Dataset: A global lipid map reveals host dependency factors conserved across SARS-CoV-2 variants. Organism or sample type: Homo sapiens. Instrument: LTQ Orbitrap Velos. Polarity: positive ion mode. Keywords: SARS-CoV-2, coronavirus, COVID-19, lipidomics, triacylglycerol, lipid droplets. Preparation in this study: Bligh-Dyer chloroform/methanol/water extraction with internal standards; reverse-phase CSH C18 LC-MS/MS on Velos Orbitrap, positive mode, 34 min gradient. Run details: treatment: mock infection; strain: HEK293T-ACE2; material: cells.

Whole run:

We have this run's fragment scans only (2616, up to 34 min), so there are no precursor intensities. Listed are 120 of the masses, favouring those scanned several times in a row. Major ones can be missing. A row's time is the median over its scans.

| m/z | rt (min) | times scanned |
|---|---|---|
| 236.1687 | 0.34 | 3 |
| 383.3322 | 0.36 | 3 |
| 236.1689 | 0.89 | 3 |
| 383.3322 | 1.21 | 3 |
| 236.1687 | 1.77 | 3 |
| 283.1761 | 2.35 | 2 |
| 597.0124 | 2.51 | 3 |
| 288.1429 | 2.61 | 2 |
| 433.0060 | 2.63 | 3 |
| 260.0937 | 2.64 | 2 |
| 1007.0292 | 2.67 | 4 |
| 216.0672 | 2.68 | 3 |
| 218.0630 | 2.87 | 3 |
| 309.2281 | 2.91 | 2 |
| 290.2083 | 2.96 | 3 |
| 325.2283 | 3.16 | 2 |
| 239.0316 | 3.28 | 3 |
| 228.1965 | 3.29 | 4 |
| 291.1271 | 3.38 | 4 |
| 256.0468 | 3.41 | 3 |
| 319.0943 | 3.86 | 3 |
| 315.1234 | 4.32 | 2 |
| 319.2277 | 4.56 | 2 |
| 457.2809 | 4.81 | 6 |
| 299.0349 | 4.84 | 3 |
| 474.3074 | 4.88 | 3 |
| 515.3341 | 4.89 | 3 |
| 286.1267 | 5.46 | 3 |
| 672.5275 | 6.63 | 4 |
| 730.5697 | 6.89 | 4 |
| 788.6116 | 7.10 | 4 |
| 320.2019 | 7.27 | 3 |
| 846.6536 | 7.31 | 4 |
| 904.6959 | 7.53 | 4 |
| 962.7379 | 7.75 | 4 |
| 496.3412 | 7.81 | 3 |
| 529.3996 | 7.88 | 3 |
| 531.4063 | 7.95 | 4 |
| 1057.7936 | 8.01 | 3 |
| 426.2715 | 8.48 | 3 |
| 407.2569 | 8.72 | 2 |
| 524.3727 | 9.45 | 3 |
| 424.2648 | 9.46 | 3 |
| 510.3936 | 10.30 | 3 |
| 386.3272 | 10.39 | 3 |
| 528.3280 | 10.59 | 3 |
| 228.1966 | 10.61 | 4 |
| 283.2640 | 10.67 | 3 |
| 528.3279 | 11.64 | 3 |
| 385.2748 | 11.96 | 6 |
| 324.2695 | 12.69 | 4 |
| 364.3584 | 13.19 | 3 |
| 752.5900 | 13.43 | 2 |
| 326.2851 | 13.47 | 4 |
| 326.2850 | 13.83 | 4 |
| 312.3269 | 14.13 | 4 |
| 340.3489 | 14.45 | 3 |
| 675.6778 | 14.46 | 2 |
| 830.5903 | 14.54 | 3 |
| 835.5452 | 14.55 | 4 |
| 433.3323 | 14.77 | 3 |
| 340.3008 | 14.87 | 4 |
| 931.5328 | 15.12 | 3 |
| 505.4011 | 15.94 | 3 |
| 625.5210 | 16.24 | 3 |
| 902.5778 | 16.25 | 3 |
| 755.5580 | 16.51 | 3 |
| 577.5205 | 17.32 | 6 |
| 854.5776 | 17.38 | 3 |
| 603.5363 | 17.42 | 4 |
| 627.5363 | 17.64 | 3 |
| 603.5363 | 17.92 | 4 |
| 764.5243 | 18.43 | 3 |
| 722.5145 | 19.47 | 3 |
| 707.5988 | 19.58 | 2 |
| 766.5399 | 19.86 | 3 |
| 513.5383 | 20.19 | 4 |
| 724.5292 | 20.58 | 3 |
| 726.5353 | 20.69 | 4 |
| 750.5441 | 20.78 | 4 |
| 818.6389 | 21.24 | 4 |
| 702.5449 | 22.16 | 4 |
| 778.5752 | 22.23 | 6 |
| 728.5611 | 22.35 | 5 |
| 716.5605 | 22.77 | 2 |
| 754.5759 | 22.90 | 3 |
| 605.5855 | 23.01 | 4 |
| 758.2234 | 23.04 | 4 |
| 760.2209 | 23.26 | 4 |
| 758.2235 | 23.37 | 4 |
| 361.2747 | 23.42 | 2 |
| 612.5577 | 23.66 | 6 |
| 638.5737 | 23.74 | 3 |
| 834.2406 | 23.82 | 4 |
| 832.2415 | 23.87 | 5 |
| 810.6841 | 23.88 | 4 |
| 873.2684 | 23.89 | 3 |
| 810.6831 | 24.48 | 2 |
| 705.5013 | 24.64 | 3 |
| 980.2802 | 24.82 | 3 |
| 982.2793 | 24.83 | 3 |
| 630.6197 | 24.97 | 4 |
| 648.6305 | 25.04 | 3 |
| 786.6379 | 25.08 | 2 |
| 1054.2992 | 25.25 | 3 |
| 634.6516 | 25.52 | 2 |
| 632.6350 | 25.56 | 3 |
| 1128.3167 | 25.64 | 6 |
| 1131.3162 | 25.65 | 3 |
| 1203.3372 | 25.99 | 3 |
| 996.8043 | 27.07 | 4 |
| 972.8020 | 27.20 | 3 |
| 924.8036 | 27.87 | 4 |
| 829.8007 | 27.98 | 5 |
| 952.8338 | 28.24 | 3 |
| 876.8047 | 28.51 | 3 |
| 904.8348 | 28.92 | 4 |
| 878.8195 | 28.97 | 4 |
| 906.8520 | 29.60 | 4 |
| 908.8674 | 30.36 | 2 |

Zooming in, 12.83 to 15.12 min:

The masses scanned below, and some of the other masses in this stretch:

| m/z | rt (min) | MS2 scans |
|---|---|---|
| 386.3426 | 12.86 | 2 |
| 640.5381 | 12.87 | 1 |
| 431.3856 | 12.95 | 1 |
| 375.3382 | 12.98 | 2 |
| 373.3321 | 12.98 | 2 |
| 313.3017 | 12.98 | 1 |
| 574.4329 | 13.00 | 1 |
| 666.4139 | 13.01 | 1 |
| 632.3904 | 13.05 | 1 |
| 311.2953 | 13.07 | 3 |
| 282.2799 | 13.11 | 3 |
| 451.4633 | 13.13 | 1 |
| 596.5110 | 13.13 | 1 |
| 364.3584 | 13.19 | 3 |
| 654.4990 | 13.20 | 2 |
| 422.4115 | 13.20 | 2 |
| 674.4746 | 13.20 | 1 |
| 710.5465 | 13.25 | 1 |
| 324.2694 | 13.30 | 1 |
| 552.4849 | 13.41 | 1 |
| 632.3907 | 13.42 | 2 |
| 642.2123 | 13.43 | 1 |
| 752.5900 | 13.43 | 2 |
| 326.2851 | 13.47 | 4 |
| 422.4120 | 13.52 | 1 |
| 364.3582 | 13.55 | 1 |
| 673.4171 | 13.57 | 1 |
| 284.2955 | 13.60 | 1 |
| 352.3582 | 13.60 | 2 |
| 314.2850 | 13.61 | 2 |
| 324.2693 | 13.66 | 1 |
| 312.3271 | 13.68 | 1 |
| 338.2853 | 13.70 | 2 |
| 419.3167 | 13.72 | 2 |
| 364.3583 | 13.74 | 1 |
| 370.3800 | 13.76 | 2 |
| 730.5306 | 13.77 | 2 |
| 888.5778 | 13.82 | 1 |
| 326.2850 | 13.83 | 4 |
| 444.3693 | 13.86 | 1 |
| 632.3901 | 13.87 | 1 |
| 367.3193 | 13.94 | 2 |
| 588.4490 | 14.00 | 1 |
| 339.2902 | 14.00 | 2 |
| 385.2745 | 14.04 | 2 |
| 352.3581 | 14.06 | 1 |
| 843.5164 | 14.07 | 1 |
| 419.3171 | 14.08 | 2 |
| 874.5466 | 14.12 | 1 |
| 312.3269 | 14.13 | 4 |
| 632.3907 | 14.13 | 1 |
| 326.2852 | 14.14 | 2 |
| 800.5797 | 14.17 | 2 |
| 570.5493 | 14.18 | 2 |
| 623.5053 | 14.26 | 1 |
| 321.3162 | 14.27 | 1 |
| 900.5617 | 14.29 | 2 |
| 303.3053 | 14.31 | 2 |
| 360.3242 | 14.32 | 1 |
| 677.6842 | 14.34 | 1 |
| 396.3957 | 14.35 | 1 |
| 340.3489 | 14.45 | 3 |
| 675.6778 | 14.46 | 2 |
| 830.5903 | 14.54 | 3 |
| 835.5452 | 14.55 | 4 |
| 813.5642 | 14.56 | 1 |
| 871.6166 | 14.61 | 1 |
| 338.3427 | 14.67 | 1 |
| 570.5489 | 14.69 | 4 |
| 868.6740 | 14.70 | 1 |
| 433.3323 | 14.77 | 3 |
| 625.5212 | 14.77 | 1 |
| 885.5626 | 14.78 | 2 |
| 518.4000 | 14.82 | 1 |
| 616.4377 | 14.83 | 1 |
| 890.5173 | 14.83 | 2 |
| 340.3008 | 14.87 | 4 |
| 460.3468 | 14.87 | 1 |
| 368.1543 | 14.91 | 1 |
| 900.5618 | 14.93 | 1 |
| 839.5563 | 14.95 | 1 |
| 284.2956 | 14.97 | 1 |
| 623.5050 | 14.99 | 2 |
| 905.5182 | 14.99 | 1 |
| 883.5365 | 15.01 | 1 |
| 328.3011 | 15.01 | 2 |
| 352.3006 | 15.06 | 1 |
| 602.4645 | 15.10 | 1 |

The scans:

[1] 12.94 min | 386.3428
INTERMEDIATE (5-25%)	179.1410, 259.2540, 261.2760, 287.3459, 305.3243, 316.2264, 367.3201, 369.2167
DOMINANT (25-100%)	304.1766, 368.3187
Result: Ion formula probably C26H44NO+. A better scan would help confirm this. Some main peaks are unassigned, so the spectrum may be mixed.

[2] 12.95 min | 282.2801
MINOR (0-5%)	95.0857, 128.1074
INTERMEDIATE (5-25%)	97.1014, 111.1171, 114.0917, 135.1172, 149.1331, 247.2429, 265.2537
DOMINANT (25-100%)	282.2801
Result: A weak lead: FA 18:1 amide, C18H35NO, [M+H]+.
Fragment ions: 95.0857 C7H11+; 97.1014 C7H13+; 111.1171 C8H15+; 114.0917 C6H12NO+; 128.1074 C7H14NO+; 135.1172 C10H15+; 149.1331 C11H17+; 247.2429 C18H31+; 265.2537 C18H33O+; 282.2801 precursor

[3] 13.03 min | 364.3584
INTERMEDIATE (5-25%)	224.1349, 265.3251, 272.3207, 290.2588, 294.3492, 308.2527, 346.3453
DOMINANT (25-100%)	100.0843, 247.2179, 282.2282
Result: Ion formula probably C24H46NO+. A better scan would help confirm this. Some main peaks are unassigned, so the spectrum may be mixed.

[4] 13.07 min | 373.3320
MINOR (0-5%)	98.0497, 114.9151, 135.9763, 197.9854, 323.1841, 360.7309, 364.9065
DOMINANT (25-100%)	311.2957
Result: Tentatively 2-(2-hydroxyethoxy)ethyl octadecanoate, CCCCCCCCCCCCCCCCCC(=O)OCCOCCO or a related isomer (C22H44O4, [M+H]+). Likely class: Fatty Acyls.
Fragment ions: 311.2957 C20H39O2+

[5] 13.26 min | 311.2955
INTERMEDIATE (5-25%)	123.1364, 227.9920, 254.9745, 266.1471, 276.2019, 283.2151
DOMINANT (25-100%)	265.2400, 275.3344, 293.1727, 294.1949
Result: Ion formula probably C20H39O2+. Some main peaks are unassigned, so the spectrum may be mixed.

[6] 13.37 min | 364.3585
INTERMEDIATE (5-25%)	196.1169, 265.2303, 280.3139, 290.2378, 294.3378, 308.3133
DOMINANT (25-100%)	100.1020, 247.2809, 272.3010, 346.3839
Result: Ion formula probably C24H46NO+. A better scan would help confirm this. Some main peaks are unassigned, so the spectrum may be mixed.

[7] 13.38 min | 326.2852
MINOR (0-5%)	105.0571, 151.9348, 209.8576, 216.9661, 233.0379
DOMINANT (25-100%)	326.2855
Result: Ion formula probably C23H36N+. A better scan would help confirm this.

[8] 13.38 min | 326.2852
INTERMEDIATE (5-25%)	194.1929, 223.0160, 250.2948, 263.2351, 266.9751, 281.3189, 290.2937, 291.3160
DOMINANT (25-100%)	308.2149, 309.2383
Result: Ion formula probably C23H36N+. A better scan would help confirm this. Some main peaks are unassigned, so the spectrum may be mixed.

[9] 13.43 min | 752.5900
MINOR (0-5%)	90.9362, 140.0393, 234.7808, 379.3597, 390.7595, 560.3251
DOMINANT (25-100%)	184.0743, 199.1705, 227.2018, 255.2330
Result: Tentative formulas, best first: C40H82NO11+ 0.71. Assuming C40H82NO11+: fragment formulas: 255.2330 C16H31O2+, 227.2018 C14H27O2+, 199.1705 C12H23O2+.

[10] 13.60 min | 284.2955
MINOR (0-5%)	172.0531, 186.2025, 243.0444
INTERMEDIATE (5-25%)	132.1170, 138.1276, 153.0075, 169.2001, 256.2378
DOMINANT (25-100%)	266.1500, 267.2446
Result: Ion formula probably C18H38NO+. Some main peaks are unassigned, so the spectrum may be mixed.

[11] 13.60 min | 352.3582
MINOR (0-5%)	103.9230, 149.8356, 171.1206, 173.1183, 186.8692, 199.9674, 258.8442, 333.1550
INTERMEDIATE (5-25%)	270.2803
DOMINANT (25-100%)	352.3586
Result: The ion is C23H46NO+. A better scan would help confirm this.
Fragment ions: 270.2803 C17H36NO+; 352.3586 precursor
Possible structures for C23H45NO [M+H]+ (probability): N-cyclohexylheptadecanamide, CCCCCCCCCCCCCCCCC(=O)NC1CCCCC1 11%; something else 89%

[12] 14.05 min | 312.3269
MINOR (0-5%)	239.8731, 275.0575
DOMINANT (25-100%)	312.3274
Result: Ion formula probably C20H42NO+. A better scan would help confirm this.

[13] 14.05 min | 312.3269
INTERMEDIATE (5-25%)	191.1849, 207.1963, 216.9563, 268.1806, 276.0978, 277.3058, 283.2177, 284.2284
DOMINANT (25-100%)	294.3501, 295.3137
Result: Ion formula probably C20H42NO+. A better scan would help confirm this. Some main peaks are unassigned, so the spectrum may be mixed.

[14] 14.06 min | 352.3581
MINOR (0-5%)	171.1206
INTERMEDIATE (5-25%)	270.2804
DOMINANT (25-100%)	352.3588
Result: The ion is C23H46NO+.
Fragment ions: 270.2804 C17H36NO+; 352.3588 precursor

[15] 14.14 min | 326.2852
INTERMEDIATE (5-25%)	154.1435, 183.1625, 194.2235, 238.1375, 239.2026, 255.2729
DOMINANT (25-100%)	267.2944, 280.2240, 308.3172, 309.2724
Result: Ion formula probably C23H36N+. A better scan would help confirm this. Some main peaks are unassigned, so the spectrum may be mixed.

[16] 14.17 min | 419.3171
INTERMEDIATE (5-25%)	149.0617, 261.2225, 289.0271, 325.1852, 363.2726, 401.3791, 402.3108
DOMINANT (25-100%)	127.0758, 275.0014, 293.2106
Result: Ion formula probably C26H43O4+. Some main peaks are unassigned, so the spectrum may be mixed.

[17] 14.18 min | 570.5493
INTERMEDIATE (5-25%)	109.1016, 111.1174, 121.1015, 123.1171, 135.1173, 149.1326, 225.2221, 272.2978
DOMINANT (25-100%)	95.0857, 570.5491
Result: Low-mass fragments fit 149.1326 C11H17+, 135.1173 C10H15+, 123.1171 C9H15+, 121.1015 C9H13+, 111.1174 C8H15+, 109.1016 C8H13+, 95.0857 C7H11+.

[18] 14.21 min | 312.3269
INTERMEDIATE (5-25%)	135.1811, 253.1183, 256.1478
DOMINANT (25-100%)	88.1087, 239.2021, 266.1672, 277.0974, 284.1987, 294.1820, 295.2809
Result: The ion is C20H42NO+. A better scan would help confirm this. Some main peaks are unassigned, so the spectrum may be mixed.

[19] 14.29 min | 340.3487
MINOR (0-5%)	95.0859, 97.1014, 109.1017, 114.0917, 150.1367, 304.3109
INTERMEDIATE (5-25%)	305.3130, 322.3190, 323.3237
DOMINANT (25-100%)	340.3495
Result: Ion formula probably C22H44NO+. The selected precursor is its M+2 isotope peak.

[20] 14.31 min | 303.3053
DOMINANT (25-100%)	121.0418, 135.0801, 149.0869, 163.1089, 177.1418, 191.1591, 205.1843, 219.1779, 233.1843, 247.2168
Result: The ion is C22H39+. A better scan would help confirm this. Some main peaks are unassigned, so the spectrum may be mixed.

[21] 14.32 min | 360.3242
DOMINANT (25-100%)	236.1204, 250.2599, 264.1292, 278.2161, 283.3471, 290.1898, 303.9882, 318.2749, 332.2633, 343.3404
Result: The ion is C22H43NNaO+. Another ion of the same compound would help confirm this. Some main peaks are unassigned, so the spectrum may be mixed.

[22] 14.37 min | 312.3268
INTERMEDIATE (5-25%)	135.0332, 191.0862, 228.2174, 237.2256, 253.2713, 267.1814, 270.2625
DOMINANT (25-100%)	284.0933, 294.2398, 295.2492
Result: Ion formula probably C20H42NO+. A better scan would help confirm this. Some main peaks are unassigned, so the spectrum may be mixed.

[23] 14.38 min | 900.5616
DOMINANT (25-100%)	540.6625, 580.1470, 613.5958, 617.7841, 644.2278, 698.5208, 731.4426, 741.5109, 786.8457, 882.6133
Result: Ion formula probably C47H83NO13P+. Another ion of the same compound would help confirm this.

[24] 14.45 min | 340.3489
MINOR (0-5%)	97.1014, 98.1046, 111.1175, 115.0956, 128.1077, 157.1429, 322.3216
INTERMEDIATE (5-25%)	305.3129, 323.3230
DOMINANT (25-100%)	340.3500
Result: Mass differences fit NH3 to 323.3230, H2O + NH3 to 305.3129. Low-mass fragments fit 128.1077 C7H14NO+, 111.1175 C8H15+, 97.1014 C7H13+.

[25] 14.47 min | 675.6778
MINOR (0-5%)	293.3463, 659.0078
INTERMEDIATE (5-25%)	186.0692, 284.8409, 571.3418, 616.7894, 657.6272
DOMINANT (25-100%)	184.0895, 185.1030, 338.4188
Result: Ion formula probably C44H87N2O2+. Another ion of the same compound would help confirm this.

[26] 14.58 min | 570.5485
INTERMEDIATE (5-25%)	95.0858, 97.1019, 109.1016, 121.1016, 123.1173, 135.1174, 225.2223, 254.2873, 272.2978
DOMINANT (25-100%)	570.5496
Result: Low-mass fragments fit 135.1174 C10H15+, 123.1173 C9H15+, 121.1016 C9H13+, 109.1016 C8H13+, 97.1019 C7H13+, 95.0858 C7H11+.

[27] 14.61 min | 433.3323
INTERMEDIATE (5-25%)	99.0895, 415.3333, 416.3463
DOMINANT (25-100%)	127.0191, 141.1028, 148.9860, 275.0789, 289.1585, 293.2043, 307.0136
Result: Ion formula probably C27H45O4+. A better scan would help confirm this. Some main peaks are unassigned, so the spectrum may be mixed.

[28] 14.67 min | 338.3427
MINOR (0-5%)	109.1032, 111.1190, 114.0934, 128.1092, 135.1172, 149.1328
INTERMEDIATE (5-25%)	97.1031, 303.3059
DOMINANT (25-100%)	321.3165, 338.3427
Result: A weak lead: FA 22:1 amide, C22H43NO, [M+H]+.
Fragment ions: 135.1172 C10H15+; 149.1328 C11H17+; 303.3059 C22H39+; 321.3165 C22H41O+; 338.3427 precursor

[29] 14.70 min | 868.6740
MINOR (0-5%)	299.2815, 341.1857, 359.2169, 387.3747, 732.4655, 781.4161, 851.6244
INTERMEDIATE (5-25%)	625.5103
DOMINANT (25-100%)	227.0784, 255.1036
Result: The ion is C46H94NO13+. A better scan would help confirm this.

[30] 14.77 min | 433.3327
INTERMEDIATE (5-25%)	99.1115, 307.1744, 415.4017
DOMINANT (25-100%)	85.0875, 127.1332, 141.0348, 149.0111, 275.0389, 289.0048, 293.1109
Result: Ion formula probably C27H45O4+. Some main peaks are unassigned, so the spectrum may be mixed.

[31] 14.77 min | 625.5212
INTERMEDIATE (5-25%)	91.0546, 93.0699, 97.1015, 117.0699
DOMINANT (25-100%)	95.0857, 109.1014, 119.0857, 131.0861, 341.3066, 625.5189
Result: Ion formula probably C41H69O4+.
Fragment ions: 91.0546 C7H7+; 93.0699 C7H9+; 95.0857 C7H11+; 97.1015 C7H13+; 109.1014 C8H13+; 117.0699 C9H9+; 119.0857 C9H11+; 131.0861 C10H11+; 341.3066 C21H41O3+; 625.5189 precursor

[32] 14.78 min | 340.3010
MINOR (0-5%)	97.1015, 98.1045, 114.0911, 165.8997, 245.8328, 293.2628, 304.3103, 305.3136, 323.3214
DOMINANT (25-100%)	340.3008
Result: The ion is C24H38N+. A better scan would help confirm this.

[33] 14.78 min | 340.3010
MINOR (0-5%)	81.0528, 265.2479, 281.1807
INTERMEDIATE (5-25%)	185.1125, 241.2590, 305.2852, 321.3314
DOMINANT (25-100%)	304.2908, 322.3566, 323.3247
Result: The ion is C24H38N+. A better scan would help confirm this. Some main peaks are unassigned, so the spectrum may be mixed.

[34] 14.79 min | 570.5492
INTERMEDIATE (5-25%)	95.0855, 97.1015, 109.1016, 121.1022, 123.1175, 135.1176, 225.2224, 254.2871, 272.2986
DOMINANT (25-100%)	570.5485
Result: Low-mass fragments fit 135.1176 C10H15+, 123.1175 C9H15+, 121.1022 C9H13+, 109.1016 C8H13+, 97.1015 C7H13+, 95.0855 C7H11+. Tentative formulas, best first: C35H72NO4+ 0.42.

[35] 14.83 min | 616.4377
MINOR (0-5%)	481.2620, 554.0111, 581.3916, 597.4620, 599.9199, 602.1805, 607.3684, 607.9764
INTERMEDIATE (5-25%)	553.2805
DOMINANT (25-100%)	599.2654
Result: The ion is C40H58NO4+. A better scan would help confirm this. Some main peaks are unassigned, so the spectrum may be mixed.

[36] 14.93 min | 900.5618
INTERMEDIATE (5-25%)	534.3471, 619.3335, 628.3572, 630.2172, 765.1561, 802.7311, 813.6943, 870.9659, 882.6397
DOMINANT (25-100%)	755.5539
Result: The ion is C47H83NO13P+. Another ion of the same compound would help confirm this.

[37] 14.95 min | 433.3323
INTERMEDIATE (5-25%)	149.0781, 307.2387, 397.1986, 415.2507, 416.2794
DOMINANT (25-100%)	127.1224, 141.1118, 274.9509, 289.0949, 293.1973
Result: Ion formula probably C27H45O4+. A better scan would help confirm this. Some main peaks are unassigned, so the spectrum may be mixed.

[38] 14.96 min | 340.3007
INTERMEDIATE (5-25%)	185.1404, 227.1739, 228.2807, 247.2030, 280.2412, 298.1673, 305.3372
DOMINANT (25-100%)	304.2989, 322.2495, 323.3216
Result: The ion is C24H38N+. A better scan would help confirm this. Some main peaks are unassigned, so the spectrum may be mixed.

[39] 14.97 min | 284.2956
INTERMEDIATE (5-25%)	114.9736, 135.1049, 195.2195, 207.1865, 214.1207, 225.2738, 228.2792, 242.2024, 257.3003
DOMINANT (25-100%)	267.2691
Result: The ion is C18H38NO+.
Fragment ions: 267.2691 C18H35O+

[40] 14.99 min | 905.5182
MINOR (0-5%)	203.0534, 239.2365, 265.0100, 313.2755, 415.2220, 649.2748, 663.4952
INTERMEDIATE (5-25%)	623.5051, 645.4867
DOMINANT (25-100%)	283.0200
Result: Lipid PI 38:6 (C47H79O13P, [M+Na]+); chains and positions are not fixed.
Fragment ions: 265.0100 C6H11NaO8P+; 283.0200 C6H13NaO9P+

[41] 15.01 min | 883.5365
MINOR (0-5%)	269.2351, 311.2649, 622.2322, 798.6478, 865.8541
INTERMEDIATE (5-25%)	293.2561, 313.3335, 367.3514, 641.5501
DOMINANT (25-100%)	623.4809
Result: Comes out with scan 40, and together they fit one molecule, C47H79O13P, as [M+Na]+ there and [M+H]+ here. Probably PI 38:6, C47H79O13P, as [M+H]+. A better scan would help confirm this.
Fragment ions: 623.4809 C37H68O5P+; 641.5501 C42H73O4+

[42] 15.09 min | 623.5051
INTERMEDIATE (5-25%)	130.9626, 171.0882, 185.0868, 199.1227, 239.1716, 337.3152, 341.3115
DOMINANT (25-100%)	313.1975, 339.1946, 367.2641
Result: The ion is C41H67O4+. A better scan would help confirm this.

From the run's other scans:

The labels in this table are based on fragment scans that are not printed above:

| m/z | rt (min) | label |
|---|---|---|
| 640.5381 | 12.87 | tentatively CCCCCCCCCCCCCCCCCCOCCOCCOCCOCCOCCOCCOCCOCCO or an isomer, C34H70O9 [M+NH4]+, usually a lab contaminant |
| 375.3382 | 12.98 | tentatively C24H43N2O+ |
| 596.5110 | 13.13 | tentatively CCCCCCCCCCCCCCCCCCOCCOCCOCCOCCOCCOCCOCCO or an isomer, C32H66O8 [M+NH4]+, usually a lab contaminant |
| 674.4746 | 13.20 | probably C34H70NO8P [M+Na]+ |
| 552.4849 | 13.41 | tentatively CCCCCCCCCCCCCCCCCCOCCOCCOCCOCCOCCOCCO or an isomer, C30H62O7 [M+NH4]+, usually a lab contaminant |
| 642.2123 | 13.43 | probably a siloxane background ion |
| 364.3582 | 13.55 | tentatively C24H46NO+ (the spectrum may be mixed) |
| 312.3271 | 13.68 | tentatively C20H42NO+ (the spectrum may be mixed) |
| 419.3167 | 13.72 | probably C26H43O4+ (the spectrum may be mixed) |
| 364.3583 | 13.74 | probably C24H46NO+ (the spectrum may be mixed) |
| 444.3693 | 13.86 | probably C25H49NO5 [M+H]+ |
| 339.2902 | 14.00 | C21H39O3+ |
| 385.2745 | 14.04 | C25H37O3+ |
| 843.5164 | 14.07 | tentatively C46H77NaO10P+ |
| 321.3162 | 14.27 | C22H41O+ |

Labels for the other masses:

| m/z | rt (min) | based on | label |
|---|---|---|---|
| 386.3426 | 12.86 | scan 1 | tentatively C26H44NO+ (the spectrum may be mixed) |
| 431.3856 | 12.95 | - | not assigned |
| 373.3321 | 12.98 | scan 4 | tentatively 2-(2-hydroxyethoxy)ethyl octadecanoate or an isomer, C22H44O4 [M+H]+, usually a lab contaminant |
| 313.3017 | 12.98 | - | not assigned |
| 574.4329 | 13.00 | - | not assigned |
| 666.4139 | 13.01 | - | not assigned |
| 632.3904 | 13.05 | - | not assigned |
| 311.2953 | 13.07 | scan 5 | tentatively C20H39O2+ (the spectrum may be mixed) |
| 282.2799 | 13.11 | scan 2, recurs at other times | tentatively FA 18:1 amide, C18H35NO [M+H]+, usually a lab contaminant (perhaps background, or a peak's tail) |
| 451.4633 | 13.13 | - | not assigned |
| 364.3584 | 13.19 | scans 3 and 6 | tentatively C24H46NO+ (the spectrum may be mixed) |
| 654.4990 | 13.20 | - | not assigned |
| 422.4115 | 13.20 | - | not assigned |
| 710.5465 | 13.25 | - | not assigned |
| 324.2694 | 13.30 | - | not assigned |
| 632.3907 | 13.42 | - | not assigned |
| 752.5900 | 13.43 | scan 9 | not assigned |
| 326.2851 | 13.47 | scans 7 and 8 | tentatively C23H36N+ |
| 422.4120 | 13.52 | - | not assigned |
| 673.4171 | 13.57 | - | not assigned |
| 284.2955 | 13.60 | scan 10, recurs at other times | tentatively C18H38NO+ (the spectrum may be mixed) (perhaps background, or a peak's tail) |
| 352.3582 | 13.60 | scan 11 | probably C23H46NO+ |
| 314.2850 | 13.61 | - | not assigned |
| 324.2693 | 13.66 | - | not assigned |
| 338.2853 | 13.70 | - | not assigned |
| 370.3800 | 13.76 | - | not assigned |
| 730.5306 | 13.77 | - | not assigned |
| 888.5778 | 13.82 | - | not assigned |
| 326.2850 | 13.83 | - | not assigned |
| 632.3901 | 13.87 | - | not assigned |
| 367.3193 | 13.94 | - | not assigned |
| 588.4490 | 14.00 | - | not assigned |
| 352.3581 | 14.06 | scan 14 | C23H46NO+ |
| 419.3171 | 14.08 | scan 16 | tentatively C26H43O4+ (the spectrum may be mixed) |
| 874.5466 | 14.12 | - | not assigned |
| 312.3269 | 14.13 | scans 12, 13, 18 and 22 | tentatively C20H42NO+ |
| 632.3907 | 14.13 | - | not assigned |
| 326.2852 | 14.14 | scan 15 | tentatively C23H36N+ (the spectrum may be mixed) |
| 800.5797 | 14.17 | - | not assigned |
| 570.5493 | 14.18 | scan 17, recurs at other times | not assigned (perhaps background, or a peak's tail) |
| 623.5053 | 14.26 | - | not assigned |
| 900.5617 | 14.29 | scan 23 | tentatively C47H83NO13P+ |
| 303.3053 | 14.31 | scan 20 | probably C22H39+ (the spectrum may be mixed) |
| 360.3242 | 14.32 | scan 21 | probably C22H43NNaO+ (the spectrum may be mixed) |
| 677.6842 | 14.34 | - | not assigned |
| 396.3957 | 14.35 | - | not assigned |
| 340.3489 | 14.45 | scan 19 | perhaps an isotope peak of C22H44NO+ |
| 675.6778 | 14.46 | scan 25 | tentatively C44H87N2O2+ |
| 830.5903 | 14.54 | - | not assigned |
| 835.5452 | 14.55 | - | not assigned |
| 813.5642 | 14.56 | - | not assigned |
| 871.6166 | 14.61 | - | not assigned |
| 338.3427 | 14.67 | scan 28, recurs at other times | tentatively FA 22:1 amide, C22H43NO [M+H]+, usually a lab contaminant (perhaps background, or a peak's tail) |
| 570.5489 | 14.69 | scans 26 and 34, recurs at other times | not assigned (perhaps background, or a peak's tail) |
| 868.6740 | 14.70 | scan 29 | probably C46H94NO13+ |
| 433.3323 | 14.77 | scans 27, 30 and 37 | tentatively C27H45O4+ (the spectrum may be mixed) |
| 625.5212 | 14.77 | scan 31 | tentatively C41H69O4+ |
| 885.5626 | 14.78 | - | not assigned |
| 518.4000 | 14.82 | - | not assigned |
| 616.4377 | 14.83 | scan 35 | probably C40H58NO4+ (the spectrum may be mixed) |
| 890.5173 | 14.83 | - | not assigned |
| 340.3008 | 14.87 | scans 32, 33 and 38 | probably C24H38N+ |
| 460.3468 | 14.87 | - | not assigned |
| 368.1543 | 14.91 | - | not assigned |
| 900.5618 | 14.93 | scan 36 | probably C47H83NO13P+ |
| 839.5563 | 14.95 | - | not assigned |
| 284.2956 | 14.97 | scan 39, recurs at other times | C18H38NO+ (perhaps background, or a peak's tail) |
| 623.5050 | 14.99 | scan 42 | probably C41H67O4+ |
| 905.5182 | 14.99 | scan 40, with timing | probably [M+Na]+ of the molecule that gives 883.5365 (likely PI 38:6) |
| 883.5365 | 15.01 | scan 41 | likely PI 38:6, C47H79O13P [M+H]+ |
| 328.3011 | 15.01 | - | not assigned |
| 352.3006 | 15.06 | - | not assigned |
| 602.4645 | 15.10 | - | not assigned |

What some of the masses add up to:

- At 15.01 min, 2 masses probably come from one molecule, likely PI 38:6 (C47H79O13P): 883.5365 [M+H]+ and 905.5182 [M+Na]+.